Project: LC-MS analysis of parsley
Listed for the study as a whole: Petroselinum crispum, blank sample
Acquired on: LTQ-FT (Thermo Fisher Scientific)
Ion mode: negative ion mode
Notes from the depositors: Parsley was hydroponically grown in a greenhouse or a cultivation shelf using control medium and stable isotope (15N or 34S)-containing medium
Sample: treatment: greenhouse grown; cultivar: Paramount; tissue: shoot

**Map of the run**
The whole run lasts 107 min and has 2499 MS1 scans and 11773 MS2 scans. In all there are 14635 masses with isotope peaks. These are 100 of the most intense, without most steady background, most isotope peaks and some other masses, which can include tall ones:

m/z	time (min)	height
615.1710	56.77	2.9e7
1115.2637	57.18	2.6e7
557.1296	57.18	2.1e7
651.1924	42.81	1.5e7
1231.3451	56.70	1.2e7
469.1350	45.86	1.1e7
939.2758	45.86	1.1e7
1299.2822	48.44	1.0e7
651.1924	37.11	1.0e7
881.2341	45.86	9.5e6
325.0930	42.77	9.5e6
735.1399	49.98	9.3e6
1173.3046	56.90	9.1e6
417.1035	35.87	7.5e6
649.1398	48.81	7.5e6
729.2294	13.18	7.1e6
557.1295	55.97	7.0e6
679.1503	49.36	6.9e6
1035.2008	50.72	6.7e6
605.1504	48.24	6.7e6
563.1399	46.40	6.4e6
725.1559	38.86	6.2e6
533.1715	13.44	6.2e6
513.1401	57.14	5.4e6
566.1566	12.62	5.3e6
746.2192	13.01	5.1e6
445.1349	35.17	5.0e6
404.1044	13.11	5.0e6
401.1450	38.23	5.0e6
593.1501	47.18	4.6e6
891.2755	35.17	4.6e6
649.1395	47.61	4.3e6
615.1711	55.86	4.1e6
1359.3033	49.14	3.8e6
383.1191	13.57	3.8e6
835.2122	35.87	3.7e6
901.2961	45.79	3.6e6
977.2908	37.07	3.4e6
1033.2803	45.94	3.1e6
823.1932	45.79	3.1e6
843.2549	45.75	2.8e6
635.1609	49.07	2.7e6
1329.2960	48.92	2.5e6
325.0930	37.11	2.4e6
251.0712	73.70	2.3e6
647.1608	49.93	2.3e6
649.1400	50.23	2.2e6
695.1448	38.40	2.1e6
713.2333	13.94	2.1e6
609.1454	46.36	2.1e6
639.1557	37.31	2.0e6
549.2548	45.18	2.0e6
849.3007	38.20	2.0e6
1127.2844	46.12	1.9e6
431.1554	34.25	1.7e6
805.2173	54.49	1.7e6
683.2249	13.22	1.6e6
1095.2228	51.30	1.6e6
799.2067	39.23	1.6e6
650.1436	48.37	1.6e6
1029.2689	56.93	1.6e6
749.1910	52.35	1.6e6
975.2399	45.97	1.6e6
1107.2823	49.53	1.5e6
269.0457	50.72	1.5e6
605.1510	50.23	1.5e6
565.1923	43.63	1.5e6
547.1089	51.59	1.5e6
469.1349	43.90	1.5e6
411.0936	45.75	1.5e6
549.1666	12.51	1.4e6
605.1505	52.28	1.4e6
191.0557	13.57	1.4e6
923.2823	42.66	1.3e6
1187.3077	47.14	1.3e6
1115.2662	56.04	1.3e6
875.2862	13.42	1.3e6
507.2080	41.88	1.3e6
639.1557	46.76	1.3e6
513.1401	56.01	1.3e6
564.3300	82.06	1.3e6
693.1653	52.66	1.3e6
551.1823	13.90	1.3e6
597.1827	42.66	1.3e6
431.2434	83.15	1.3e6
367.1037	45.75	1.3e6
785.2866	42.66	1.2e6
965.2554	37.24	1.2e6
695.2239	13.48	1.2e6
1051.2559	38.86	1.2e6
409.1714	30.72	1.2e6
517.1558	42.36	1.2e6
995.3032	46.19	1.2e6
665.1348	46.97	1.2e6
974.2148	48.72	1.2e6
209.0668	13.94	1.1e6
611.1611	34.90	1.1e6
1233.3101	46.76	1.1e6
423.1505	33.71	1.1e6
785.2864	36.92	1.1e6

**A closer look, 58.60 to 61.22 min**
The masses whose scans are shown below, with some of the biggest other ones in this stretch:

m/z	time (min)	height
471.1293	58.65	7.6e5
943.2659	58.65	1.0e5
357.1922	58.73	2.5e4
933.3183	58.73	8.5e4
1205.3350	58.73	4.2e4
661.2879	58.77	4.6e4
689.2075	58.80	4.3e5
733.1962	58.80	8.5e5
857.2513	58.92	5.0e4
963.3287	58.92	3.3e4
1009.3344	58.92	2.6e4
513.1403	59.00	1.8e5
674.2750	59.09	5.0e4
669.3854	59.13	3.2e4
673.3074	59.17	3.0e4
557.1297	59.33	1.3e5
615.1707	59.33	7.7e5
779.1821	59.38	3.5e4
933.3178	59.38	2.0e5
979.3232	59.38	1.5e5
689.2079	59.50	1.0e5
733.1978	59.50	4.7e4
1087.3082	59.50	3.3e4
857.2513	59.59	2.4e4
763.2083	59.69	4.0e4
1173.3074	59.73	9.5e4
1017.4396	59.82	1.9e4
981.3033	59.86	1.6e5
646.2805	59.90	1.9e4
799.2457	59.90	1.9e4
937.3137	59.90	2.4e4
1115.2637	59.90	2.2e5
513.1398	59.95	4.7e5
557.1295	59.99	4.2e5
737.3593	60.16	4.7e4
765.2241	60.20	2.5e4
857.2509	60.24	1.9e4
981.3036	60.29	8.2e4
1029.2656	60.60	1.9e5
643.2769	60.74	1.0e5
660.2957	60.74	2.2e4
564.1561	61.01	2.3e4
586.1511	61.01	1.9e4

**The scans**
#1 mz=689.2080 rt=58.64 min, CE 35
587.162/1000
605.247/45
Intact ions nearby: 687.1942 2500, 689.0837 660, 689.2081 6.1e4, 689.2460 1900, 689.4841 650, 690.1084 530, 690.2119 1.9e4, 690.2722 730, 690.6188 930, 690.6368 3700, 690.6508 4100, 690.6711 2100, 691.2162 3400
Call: Ion formula probably C33H37O16-. This scan alone may not settle the call. (p = 0.83).
Annotated peaks: 587.162: C25H31O16-

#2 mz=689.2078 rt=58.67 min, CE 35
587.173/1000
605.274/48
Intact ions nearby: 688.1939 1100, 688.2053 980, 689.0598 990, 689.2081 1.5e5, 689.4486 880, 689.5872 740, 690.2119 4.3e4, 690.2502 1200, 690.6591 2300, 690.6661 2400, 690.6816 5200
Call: Ion formula probably C33H37O16-. This scan alone may not settle the call.

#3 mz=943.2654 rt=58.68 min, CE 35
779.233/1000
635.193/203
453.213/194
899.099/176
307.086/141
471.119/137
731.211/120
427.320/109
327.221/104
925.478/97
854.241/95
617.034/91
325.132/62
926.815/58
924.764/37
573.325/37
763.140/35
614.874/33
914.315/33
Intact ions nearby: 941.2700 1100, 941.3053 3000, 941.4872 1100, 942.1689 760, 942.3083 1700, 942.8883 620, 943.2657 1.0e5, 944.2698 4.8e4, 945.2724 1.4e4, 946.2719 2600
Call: Ion formula probably C48H47O20-. This scan alone may not settle the call. (p = 0.77).
Annotated peaks: 453.213: C23H33O9-; 635.193: C37H31O10-; 731.211: C42H35O12-; 779.233: C43H39O14-

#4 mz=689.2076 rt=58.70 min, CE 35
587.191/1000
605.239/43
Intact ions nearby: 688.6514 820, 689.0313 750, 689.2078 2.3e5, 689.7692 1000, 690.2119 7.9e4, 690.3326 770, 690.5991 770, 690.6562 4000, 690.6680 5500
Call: Ion formula probably C33H37O16-. This scan alone may not settle the call. Much of the strong signal is not assigned to this ion.

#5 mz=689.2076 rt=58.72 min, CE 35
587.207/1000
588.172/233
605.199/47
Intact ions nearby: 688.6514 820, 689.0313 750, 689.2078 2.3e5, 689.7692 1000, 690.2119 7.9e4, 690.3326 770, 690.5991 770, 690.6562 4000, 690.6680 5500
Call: Ion formula probably C33H37O16-. This scan alone may not settle the call. Much of the strong signal is not assigned to this ion.

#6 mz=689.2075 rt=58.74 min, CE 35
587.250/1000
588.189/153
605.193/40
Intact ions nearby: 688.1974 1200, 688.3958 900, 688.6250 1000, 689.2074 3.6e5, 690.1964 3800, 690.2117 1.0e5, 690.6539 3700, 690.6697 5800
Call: Ion formula probably C33H37O16-. This scan alone may not settle the call. Much of the strong signal is not assigned to this ion.

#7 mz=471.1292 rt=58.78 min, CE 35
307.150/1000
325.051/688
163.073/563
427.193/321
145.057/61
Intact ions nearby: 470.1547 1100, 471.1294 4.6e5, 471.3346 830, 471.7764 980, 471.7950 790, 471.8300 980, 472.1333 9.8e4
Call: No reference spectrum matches. Ranked ion formulas (unconfirmed): C16H29N2O10P2-, score 0.31.

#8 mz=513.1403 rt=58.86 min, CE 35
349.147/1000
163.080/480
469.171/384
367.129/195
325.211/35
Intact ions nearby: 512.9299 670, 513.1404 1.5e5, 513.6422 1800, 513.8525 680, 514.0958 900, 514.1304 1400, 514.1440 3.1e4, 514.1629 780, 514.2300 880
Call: Composition C26H25O11-; not identified further. This scan alone may not settle the call. Much of the strong signal is not assigned to this ion.

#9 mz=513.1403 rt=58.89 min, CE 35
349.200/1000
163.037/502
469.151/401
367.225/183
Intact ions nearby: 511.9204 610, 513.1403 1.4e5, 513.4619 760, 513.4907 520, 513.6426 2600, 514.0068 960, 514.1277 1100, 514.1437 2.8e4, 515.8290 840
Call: Composition C26H25O11-; not identified further. This scan alone may not settle the call. Much of the strong signal is not assigned to this ion.

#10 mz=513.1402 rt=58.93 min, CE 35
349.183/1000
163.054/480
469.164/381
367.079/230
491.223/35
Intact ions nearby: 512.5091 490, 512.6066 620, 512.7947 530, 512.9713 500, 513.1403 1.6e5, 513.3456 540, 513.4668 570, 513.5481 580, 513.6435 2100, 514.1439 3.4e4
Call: Composition C26H25O11-; not identified further. This scan alone may not settle the call.

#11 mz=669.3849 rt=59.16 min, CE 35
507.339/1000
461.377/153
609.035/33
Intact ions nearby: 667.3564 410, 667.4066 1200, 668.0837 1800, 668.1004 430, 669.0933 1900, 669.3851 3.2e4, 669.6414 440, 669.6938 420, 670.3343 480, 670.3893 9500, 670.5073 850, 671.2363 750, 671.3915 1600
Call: Ion formula probably C35H57O12-.

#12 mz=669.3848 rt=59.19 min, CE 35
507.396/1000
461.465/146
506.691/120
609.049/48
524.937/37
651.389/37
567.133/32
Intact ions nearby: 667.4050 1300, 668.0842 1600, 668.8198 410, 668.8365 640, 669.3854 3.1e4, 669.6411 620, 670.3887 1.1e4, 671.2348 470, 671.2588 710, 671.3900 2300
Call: Composition C35H57O12-; not identified further. This scan alone may not settle the call. Much of the strong signal is not assigned to this ion.

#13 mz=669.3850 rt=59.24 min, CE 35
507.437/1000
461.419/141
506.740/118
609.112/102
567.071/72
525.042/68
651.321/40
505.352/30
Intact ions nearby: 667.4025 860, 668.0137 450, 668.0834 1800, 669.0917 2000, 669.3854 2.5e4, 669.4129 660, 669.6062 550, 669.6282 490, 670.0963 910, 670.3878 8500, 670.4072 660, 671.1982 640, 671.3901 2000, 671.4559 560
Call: Composition C35H57O12-; not identified further. This scan alone may not settle the call. Much of the strong signal is not assigned to this ion.

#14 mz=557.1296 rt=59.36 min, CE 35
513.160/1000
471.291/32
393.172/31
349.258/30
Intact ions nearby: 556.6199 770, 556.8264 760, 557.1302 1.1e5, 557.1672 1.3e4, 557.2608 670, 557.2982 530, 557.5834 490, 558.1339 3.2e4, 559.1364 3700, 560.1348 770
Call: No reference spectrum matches. Ranked ion formulas (unconfirmed): C28H29O8S2-, score 0.19.

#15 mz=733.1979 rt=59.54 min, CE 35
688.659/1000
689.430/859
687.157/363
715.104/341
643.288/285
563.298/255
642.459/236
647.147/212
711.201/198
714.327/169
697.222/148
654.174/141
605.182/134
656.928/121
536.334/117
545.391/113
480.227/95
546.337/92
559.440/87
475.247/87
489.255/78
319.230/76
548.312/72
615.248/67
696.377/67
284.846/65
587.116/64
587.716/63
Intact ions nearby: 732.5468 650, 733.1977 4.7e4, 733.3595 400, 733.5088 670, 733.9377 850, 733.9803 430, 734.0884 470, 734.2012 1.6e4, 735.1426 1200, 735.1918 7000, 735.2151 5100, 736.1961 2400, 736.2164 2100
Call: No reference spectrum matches. No formula scored well. Neutral losses: HCl to 697.222, C2H6O to 687.157.

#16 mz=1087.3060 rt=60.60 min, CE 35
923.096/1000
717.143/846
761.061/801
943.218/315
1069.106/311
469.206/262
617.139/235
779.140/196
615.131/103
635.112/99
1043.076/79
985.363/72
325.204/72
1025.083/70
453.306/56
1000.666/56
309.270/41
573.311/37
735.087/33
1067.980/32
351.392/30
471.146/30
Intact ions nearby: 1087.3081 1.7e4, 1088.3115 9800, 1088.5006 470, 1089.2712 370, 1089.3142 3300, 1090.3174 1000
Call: Ion formula probably C54H55O24-. This scan alone may not settle the call.

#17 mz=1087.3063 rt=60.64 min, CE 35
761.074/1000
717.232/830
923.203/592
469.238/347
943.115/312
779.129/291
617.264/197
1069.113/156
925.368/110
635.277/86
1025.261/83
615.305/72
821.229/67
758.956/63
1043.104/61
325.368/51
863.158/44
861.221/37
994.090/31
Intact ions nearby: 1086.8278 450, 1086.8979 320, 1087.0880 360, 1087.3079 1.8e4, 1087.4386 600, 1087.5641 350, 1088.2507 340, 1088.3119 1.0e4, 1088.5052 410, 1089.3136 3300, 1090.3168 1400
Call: Ion formula probably C54H55O24-. This scan alone may not settle the call.

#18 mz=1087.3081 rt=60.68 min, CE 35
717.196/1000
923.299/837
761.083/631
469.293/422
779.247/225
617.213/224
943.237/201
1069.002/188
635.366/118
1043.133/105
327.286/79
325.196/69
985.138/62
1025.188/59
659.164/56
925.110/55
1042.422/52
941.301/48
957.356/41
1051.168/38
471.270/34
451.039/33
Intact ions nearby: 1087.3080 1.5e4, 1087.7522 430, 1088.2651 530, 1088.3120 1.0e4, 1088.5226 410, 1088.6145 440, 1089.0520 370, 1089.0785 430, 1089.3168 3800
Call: Ion formula probably C54H55O24-. (p = 0.78).
Annotated peaks: 325.196: C25H25-; 659.164: C31H31O16-; 717.196: C41H33O12-; 761.083: C32H25O22-; 923.299: C46H51O20-; 941.301: C53H49O16-

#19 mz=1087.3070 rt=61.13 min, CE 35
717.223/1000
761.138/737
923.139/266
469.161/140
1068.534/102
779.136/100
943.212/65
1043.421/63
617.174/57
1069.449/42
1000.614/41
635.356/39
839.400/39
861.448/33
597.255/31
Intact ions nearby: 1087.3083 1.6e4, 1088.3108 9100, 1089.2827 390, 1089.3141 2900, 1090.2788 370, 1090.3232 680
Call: Ion formula probably C54H55O24-. (p = 0.57).
Annotated peaks: 469.161: C36H21O-; 617.174: C26H33O17-; 717.223: C31H41O19-; 761.138: C37H29O18-; 943.212: C43H43O24-

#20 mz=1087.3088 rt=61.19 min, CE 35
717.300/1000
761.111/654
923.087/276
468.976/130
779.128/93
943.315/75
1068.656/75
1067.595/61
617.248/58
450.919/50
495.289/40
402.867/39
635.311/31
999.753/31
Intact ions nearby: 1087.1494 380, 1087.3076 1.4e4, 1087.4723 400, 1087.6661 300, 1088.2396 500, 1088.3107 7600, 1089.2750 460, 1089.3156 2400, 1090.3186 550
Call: Ion formula probably C54H55O24-. (p = 0.79).
Annotated peaks: 468.976: C13H9O19-; 495.289: C34H39O3-; 617.248: C28H41O15-

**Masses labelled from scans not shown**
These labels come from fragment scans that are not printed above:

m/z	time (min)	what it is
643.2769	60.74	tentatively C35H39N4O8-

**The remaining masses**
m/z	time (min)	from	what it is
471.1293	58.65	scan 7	unassigned
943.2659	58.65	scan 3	tentatively C48H47O20-
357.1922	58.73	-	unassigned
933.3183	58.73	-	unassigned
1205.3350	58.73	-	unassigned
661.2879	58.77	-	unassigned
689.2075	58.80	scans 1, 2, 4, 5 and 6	tentatively C33H37O16-
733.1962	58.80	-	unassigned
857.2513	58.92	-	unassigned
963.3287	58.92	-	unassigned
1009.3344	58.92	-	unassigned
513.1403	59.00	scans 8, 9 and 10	probably C26H25O11- (the spectrum may be mixed)
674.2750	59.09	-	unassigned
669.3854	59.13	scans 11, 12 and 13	tentatively C35H57O12-
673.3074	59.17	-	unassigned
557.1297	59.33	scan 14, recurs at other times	unassigned (perhaps background, or a peak's tail)
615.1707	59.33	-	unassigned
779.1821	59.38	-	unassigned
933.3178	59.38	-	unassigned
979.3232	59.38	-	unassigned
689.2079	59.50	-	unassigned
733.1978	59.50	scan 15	unassigned
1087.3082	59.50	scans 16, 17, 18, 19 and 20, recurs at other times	tentatively C54H55O24- (perhaps background, or a peak's tail)
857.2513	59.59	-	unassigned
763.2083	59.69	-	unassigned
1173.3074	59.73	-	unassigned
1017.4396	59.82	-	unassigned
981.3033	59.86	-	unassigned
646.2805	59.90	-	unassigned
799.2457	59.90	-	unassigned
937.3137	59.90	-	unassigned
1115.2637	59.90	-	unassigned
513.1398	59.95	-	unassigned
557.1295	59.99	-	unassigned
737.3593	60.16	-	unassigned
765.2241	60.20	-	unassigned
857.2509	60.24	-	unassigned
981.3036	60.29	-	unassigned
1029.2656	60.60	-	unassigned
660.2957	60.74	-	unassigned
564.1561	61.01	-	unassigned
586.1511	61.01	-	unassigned